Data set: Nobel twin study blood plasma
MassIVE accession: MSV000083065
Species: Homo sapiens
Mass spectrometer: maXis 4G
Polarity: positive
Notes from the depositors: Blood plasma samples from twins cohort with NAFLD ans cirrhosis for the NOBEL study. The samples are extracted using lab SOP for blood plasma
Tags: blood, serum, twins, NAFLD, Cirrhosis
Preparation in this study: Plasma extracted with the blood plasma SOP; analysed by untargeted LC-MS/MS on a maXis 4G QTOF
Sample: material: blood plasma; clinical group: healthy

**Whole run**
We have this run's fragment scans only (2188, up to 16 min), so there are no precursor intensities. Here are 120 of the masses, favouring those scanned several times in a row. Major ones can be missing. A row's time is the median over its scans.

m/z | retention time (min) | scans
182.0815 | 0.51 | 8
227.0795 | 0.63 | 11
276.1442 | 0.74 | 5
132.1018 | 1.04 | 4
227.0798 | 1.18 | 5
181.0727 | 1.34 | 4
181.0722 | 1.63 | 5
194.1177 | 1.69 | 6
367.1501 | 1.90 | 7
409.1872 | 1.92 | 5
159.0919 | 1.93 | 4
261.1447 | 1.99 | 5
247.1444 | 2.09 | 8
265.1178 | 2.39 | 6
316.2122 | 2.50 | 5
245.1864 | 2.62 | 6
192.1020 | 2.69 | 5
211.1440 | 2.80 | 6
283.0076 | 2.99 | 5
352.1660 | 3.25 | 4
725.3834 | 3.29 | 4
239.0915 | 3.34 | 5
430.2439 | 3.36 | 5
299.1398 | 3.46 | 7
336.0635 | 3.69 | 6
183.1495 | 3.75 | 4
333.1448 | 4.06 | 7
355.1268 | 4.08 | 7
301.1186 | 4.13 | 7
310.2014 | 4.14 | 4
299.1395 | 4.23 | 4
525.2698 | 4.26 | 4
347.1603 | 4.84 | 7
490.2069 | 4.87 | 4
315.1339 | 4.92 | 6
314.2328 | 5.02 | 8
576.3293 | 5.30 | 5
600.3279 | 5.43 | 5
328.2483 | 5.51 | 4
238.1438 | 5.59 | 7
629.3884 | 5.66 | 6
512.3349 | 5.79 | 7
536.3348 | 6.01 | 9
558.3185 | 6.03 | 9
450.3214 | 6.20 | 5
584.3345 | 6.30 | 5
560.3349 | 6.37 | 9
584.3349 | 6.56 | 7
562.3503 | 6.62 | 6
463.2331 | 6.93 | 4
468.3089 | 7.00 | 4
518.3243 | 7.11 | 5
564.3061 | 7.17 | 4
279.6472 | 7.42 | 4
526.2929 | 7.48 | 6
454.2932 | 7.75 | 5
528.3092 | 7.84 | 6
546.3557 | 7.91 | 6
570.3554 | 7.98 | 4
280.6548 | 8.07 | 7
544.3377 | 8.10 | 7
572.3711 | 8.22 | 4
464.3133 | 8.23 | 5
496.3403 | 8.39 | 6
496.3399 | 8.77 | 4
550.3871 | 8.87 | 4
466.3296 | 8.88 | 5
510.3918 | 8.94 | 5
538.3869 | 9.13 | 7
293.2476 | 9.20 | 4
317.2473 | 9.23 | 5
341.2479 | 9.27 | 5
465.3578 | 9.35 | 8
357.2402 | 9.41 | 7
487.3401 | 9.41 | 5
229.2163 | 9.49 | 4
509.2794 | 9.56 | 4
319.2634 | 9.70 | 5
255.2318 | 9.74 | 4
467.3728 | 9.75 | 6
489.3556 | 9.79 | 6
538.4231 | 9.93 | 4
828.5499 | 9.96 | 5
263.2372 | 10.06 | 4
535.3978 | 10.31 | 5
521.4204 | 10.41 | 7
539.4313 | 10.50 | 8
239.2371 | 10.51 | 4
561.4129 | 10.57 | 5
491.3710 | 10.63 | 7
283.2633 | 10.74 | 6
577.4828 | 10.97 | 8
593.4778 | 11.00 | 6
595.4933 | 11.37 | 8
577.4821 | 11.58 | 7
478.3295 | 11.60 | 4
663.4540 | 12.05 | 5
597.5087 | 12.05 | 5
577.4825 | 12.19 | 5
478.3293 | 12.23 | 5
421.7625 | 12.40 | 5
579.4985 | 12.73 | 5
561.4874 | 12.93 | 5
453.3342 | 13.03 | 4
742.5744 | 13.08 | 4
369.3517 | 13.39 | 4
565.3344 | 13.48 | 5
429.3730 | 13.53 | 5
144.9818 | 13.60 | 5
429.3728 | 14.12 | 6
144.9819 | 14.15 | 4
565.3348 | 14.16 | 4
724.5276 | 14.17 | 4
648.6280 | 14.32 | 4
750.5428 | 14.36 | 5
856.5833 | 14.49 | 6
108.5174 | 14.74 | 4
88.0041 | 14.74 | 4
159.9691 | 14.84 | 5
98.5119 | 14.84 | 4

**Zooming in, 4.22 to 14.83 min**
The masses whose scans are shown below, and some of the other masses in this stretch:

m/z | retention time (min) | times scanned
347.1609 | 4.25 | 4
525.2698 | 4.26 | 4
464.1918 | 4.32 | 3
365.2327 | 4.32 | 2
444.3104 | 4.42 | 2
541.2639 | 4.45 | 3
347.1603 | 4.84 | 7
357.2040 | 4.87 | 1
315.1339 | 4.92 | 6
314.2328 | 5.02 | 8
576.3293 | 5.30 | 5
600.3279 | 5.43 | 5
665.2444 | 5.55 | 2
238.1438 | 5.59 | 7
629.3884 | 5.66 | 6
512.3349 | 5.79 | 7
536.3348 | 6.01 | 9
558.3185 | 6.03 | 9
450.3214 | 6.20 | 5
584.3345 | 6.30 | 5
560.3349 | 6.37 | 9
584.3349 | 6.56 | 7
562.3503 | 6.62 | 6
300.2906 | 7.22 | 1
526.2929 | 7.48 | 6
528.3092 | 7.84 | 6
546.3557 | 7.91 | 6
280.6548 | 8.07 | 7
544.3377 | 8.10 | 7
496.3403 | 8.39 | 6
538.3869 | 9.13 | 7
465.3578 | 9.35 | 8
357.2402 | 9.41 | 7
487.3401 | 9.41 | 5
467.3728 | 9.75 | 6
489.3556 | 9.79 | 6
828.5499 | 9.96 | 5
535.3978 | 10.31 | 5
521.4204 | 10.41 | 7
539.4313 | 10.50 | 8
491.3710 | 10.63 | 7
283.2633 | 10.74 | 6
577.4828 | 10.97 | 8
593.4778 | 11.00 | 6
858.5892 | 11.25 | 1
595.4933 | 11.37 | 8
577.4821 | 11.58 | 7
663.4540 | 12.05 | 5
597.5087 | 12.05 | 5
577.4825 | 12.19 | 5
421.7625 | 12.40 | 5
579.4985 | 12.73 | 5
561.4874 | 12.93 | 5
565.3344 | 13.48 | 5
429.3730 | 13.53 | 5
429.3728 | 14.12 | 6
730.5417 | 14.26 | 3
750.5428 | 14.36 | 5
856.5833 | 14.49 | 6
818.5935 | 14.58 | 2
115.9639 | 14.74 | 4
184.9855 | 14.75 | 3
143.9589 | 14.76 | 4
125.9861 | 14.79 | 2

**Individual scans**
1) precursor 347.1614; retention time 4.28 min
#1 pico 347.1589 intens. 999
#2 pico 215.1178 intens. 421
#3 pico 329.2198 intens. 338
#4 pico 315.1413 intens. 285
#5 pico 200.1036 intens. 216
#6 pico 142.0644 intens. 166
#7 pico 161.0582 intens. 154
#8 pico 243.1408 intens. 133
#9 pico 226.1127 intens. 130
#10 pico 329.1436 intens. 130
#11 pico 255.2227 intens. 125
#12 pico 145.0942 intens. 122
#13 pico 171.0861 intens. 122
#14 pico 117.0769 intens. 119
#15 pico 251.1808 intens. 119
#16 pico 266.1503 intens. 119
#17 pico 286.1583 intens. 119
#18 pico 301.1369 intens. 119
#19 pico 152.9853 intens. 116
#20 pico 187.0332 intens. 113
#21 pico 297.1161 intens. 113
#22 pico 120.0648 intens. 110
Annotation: Ion formula probably C18H23N2O5+. This scan alone may not settle the call.

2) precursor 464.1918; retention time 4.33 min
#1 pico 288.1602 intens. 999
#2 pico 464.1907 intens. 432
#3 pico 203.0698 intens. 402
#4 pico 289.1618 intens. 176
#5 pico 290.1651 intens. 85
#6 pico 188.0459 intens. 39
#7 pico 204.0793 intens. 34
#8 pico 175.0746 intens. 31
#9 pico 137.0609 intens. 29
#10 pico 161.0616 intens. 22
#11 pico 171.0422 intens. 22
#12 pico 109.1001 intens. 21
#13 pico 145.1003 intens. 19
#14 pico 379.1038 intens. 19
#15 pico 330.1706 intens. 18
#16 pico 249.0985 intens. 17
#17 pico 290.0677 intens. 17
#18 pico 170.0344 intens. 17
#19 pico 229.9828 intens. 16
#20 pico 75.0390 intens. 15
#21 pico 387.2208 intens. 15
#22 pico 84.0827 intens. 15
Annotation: Composition C23H30NO9+; not identified further.

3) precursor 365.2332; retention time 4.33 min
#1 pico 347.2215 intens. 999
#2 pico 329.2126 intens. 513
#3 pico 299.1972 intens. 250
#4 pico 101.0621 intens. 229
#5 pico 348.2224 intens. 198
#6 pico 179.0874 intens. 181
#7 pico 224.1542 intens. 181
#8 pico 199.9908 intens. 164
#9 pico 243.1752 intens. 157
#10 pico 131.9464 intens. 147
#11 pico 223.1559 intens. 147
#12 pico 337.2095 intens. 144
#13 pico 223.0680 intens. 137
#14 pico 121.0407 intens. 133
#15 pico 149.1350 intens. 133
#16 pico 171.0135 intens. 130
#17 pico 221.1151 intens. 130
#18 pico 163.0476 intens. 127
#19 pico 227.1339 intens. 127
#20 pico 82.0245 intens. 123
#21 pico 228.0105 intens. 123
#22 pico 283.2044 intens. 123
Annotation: Composition C21H33O5+; not identified further. This scan alone may not settle the call. Some main peaks are unassigned, so the spectrum may be mixed.

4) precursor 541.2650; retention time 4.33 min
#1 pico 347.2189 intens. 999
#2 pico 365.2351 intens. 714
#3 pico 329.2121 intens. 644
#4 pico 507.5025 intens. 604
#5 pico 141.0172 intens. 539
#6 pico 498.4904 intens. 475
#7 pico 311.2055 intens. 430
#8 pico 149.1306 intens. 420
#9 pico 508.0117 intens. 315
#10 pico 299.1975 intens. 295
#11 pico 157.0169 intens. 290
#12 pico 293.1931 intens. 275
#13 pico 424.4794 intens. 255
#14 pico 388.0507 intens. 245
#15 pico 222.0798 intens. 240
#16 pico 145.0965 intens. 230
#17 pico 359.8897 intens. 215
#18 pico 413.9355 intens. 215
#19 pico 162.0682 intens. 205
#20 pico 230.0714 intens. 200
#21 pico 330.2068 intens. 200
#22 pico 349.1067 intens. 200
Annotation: Ion formula probably C27H41O11+. This scan alone may not settle the call. Some main peaks are unassigned, so the spectrum may be mixed.

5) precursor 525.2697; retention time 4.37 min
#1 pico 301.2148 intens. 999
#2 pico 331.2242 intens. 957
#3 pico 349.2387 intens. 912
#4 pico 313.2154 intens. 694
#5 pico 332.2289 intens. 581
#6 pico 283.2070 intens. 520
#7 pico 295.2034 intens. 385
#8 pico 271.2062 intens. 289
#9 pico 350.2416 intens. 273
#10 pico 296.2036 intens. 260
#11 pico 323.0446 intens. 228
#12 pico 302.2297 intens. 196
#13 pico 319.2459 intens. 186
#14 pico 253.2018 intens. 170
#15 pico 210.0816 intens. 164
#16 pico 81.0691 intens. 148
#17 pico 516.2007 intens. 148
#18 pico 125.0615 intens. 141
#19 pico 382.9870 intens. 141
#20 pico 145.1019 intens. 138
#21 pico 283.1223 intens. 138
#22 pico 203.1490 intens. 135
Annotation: Ion formula probably C27H41O10+. This scan alone may not settle the call.

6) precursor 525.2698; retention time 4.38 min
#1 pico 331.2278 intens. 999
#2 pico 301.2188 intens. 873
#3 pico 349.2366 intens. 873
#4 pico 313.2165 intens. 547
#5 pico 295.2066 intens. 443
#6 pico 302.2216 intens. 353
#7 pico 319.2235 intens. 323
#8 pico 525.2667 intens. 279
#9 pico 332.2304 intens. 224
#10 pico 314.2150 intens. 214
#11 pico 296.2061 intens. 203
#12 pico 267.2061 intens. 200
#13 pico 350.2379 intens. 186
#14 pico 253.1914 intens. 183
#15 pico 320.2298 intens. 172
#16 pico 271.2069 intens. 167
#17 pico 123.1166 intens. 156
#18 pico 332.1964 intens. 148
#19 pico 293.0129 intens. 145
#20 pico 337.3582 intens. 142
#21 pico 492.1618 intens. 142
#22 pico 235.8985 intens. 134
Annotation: Ion formula probably C27H41O10+. This scan alone may not settle the call.

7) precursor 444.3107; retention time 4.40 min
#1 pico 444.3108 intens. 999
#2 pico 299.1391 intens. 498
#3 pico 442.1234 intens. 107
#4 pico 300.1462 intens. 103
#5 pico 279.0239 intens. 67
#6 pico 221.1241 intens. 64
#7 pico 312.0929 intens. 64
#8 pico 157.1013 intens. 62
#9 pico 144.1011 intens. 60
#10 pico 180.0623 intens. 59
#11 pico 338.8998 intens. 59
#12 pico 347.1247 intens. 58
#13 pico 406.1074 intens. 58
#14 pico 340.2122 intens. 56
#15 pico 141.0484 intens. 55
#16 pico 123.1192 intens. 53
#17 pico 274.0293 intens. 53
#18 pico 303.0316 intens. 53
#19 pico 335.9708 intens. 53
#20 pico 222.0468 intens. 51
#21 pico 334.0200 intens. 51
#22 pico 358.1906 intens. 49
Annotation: Ion formula probably C27H42NO4+.

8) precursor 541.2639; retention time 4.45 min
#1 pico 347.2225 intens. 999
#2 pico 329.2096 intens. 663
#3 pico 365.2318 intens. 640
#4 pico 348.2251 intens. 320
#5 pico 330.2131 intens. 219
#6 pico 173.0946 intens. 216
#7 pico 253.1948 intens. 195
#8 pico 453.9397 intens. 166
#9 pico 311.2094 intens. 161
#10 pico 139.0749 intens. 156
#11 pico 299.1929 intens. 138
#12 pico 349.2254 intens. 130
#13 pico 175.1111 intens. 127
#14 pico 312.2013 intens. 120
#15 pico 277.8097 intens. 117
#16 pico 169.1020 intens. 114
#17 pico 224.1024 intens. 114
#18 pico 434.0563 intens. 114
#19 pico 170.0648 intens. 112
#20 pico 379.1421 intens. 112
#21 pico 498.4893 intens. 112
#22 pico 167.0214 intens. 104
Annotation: Ion C27H41O11+, likely [M+H]+ of C27H40O11; structure open.

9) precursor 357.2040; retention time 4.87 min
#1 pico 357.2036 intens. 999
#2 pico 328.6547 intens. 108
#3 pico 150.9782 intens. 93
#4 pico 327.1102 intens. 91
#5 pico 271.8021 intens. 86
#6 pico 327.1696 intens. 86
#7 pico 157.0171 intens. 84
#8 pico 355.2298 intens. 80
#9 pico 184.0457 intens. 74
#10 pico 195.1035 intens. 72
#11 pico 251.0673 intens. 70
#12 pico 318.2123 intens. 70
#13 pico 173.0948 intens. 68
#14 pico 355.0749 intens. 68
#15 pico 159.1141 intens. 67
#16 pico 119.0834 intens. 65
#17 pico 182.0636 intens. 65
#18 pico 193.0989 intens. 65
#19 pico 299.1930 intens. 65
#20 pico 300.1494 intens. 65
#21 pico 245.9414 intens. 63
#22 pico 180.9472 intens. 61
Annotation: No annotation.

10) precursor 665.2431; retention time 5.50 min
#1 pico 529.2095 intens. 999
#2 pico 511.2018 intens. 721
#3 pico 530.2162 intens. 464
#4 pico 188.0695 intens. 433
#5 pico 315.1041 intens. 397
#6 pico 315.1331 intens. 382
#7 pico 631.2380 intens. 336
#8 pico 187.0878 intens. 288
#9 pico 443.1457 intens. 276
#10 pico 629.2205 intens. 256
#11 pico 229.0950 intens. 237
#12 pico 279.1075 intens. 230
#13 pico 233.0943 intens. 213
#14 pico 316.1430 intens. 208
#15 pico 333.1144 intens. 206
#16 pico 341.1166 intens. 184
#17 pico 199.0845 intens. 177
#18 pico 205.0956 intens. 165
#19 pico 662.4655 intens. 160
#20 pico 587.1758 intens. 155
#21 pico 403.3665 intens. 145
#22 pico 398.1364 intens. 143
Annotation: Losses from the precursor: 2 H2O to 629.2205.

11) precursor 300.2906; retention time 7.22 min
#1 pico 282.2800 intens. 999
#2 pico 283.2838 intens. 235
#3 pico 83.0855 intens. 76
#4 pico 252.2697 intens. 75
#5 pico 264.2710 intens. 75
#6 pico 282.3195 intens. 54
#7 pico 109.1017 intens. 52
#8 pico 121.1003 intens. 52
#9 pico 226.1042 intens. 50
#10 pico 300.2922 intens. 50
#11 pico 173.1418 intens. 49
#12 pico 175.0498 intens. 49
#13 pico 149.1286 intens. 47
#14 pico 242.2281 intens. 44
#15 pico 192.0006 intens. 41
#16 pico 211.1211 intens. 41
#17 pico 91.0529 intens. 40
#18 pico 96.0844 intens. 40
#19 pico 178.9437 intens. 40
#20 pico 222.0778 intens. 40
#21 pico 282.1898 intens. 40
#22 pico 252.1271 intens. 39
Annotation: Composition C18H38NO2+; not identified further.

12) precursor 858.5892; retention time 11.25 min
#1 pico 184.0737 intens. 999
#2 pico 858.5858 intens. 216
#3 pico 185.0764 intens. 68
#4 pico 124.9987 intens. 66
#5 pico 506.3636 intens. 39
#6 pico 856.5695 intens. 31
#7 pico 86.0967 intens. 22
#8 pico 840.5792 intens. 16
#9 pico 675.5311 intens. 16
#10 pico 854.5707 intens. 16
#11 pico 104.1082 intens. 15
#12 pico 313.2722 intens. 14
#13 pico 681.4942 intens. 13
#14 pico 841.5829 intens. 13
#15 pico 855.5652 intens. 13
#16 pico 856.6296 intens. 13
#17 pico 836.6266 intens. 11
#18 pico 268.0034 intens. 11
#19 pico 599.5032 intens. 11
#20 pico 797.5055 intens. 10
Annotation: Ion C46H85NO11P+, likely [M+H]+ of C46H84NO11P; structure open. Estimated probability 0.76.
Candidates for C46H84NO11P [M+H]+, with the chance of each: 5% CCC=CCC(C=CC1C2CC(OO2)C1CC=CCCCC(=O)OC(COCCCCCCCCCCCCCCCCCC)COP(=O)([O-])OCC[N+](C)(C)C)OO; 4% CCCCCCCCCCCCCCCCCC(=O)OCC(COP(=O)([O-])OCC[N+](C)(C)C)OC(=O)CCCC=CCC1C(O)CC(=O)C1C=CC(O)CCCCC; 91% none of these
Annotated peaks: 858.5858 C46H85NO11P+ precursor; 124.9987 C2H6O4P+

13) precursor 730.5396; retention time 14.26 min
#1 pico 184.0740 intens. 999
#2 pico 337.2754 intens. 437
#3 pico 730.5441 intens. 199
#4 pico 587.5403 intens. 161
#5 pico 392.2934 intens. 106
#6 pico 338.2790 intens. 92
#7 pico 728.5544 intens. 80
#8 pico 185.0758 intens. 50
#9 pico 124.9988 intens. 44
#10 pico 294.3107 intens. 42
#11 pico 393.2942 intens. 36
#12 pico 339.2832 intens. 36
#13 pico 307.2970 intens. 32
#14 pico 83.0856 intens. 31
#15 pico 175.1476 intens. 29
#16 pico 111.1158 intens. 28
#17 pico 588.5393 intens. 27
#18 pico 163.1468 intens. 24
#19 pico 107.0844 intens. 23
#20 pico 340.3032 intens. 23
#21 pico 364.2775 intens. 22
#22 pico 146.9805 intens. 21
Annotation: Ion C40H77NO8P+, likely [M+H]+ of C40H76NO8P; structure open. Estimated probability 0.90. Likely class: Glycerophospholipids. This scan alone may not settle the call.
Annotated peaks: 730.5441 C40H77NO8P+ precursor; 587.5403 C39H71O3+ (CH6NO5P lost); 392.2934 C27H38NO+; 337.2754 C24H35N+•; 124.9988 C2H6O4P+

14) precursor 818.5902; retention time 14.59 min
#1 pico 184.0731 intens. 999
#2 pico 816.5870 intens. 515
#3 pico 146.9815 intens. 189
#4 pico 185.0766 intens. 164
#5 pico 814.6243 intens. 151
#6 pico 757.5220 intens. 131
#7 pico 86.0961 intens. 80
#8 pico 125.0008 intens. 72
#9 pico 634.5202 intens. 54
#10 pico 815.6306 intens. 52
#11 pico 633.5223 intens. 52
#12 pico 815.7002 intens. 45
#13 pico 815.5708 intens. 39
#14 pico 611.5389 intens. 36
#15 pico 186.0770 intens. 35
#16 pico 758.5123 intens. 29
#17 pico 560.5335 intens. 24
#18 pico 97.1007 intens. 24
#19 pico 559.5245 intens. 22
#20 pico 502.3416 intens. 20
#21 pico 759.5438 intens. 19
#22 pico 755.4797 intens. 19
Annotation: Ion formula probably C44H85NO10P+. Another ion of the same compound would help confirm this. Estimated probability 0.57.
Annotated peaks: 757.5220 C41H76NO9P+•; 634.5202 C42H68NO3+; 86.0961 C5H12N+

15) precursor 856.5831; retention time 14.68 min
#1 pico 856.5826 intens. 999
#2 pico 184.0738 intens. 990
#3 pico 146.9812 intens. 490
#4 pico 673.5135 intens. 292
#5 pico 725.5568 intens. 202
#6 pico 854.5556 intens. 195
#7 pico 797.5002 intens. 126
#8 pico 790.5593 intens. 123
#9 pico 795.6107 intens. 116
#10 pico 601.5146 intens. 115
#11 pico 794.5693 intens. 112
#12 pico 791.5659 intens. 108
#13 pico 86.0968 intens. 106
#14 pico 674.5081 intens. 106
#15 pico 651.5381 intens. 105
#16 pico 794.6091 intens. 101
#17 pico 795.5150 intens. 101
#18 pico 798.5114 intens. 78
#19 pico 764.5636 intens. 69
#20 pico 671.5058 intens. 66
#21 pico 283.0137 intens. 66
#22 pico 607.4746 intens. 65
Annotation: Likely the lipid PC 42:8;O (C50H84NO9P, [M+H-H2O]+).

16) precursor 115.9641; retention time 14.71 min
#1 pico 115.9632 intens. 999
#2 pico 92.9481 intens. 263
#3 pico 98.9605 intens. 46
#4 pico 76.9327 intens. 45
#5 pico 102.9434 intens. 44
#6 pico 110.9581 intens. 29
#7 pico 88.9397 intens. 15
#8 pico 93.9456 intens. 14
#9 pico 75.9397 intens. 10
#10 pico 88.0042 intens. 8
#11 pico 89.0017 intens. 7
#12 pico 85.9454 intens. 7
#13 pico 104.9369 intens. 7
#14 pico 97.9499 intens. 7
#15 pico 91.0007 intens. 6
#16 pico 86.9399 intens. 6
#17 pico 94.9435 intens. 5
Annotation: Likely inorganic or metal-containing ion. Estimated probability 0.80.

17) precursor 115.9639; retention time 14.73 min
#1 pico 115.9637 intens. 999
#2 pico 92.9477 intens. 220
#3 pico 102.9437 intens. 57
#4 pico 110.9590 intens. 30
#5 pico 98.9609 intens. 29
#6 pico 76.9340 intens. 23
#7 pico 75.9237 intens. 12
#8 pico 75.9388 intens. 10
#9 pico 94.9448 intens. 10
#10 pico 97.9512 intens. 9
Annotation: Likely inorganic or metal-containing ion. Estimated probability 0.80.

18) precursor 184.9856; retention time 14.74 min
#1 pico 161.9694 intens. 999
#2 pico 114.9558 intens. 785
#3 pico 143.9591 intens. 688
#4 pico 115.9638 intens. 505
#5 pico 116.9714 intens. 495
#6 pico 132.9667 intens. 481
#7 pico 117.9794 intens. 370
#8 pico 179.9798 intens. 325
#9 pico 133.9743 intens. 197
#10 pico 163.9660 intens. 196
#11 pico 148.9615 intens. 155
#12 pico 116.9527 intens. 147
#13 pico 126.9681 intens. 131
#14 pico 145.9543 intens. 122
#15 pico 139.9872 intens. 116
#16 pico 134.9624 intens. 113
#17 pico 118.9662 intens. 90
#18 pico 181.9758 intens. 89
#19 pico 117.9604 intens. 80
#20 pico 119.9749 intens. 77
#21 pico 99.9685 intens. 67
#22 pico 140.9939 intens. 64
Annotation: Likely inorganic or metal-containing ion. Estimated probability 0.80.

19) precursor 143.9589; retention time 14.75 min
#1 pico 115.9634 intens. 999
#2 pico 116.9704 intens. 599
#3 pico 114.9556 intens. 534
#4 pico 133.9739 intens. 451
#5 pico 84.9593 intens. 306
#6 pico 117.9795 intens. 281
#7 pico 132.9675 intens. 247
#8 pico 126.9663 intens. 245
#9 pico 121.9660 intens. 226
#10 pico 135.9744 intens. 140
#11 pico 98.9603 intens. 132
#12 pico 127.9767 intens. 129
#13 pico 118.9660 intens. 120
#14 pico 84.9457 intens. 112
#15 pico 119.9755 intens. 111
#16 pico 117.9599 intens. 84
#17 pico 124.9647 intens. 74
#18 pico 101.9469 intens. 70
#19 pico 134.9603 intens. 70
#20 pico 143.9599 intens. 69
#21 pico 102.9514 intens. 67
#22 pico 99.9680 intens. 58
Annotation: Likely inorganic or metal-containing ion. Estimated probability 0.80.

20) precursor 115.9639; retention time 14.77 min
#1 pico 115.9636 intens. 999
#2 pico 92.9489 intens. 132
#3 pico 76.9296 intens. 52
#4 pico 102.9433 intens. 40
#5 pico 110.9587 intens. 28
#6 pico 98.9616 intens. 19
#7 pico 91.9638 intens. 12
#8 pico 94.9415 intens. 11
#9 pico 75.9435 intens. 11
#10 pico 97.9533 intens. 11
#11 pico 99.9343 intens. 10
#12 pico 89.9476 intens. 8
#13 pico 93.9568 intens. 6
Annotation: Likely inorganic or metal-containing ion. Estimated probability 0.80.

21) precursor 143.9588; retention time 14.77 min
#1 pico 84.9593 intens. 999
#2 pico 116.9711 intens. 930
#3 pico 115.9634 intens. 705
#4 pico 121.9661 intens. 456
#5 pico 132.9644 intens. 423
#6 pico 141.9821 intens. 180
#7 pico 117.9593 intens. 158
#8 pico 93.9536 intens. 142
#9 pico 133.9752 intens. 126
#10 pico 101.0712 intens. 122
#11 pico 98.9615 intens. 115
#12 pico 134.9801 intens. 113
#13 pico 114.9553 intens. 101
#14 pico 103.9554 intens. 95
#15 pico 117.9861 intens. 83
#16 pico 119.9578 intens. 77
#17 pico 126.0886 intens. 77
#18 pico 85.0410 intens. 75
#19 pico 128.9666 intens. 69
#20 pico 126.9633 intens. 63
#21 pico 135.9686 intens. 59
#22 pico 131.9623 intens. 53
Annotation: Likely inorganic or metal-containing ion. Estimated probability 0.80.

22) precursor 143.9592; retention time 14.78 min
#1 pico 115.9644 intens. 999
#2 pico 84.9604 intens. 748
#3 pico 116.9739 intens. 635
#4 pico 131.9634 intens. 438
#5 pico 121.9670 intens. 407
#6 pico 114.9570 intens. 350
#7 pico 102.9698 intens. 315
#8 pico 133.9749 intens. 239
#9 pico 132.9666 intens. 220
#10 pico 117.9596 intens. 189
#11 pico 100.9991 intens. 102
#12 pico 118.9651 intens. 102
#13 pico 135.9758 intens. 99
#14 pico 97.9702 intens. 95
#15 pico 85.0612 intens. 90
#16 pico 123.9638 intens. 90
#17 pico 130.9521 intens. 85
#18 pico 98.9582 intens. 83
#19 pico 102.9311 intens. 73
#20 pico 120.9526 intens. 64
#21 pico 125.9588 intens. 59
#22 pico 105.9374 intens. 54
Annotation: Likely inorganic or metal-containing ion. Estimated probability 0.80.

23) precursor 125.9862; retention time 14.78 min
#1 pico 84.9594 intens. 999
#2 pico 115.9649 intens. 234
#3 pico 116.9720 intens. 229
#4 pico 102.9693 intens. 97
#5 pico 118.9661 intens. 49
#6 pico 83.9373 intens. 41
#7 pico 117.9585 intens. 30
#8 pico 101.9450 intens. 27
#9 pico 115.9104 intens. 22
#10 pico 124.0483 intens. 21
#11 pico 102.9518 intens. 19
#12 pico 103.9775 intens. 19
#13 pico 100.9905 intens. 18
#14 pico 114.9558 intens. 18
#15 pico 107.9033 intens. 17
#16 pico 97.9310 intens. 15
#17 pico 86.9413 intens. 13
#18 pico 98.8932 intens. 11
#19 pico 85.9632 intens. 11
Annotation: Likely inorganic or metal-containing ion. Estimated probability 0.80.

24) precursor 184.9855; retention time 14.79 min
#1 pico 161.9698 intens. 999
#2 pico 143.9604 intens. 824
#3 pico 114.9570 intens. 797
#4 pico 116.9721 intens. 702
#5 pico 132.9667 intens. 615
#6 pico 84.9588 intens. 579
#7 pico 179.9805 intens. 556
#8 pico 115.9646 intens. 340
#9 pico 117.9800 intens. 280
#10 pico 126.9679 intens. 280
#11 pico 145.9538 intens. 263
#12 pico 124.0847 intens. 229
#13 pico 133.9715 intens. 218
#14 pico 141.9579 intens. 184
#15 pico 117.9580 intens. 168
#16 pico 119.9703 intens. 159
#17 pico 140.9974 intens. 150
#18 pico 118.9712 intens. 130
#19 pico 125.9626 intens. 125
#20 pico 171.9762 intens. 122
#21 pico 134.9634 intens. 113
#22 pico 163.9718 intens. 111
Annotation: Likely inorganic or metal-containing ion. Estimated probability 0.80.

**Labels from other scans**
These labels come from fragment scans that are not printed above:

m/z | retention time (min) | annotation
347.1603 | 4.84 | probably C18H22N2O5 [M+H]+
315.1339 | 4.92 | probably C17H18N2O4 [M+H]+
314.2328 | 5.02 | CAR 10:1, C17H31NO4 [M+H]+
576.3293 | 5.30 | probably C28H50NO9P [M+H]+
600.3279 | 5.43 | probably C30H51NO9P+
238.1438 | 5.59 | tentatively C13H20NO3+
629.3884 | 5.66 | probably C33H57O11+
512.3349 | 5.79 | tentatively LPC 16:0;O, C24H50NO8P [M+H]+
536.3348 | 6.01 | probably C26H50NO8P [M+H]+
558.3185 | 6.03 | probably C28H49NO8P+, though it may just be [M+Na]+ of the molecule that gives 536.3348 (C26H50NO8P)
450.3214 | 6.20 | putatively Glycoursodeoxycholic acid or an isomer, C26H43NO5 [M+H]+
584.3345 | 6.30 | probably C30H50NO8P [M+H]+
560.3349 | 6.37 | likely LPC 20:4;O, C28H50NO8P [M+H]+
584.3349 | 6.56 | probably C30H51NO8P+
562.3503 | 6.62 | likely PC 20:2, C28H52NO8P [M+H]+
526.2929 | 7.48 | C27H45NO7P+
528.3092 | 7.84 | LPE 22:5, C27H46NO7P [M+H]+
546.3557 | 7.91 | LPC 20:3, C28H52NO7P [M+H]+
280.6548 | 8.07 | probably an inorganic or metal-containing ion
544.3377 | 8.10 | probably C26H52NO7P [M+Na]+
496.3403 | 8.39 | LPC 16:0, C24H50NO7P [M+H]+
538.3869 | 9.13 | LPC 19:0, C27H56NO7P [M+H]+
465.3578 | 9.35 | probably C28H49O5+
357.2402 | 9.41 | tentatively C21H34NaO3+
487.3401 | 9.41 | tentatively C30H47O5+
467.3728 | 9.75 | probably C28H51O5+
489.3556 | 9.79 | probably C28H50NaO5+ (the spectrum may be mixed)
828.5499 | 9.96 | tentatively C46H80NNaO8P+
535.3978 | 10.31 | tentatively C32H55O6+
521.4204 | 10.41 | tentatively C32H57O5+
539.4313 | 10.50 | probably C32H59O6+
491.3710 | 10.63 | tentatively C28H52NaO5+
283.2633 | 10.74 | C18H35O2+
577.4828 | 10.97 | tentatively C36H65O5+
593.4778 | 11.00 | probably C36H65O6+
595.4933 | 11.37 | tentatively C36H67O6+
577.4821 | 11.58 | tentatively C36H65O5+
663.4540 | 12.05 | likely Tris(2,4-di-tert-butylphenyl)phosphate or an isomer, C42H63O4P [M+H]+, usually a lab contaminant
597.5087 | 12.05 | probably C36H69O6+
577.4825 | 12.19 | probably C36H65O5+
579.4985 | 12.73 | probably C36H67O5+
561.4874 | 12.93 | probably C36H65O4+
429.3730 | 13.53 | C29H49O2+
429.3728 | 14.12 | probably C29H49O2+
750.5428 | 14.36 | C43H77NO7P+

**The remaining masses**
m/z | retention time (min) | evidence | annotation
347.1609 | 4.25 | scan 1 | tentatively C18H23N2O5+
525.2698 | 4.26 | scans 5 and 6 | tentatively C27H41O10+
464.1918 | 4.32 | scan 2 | probably C23H30NO9+
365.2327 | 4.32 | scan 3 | probably C21H33O5+ (the spectrum may be mixed)
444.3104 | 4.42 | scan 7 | tentatively C27H42NO4+
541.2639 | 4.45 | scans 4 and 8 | probably C27H40O11 [M+H]+
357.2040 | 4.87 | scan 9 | unknown
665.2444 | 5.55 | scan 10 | unknown
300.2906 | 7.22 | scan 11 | probably C18H38NO2+
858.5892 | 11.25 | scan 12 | probably C46H84NO11P [M+H]+
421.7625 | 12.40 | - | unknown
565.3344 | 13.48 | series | likely an ethoxylated polymer, one of a series with steps of C2H4O
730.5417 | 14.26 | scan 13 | probably C40H76NO8P [M+H]+
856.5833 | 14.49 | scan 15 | likely PC 42:8;O, C50H84NO9P [M+H-H2O]+
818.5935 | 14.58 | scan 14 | tentatively C44H85NO10P+
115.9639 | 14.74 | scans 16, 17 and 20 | probably an inorganic or metal-containing ion
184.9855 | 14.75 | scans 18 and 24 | probably an inorganic or metal-containing ion
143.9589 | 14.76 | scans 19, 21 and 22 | probably an inorganic or metal-containing ion
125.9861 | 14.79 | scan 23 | probably an inorganic or metal-containing ion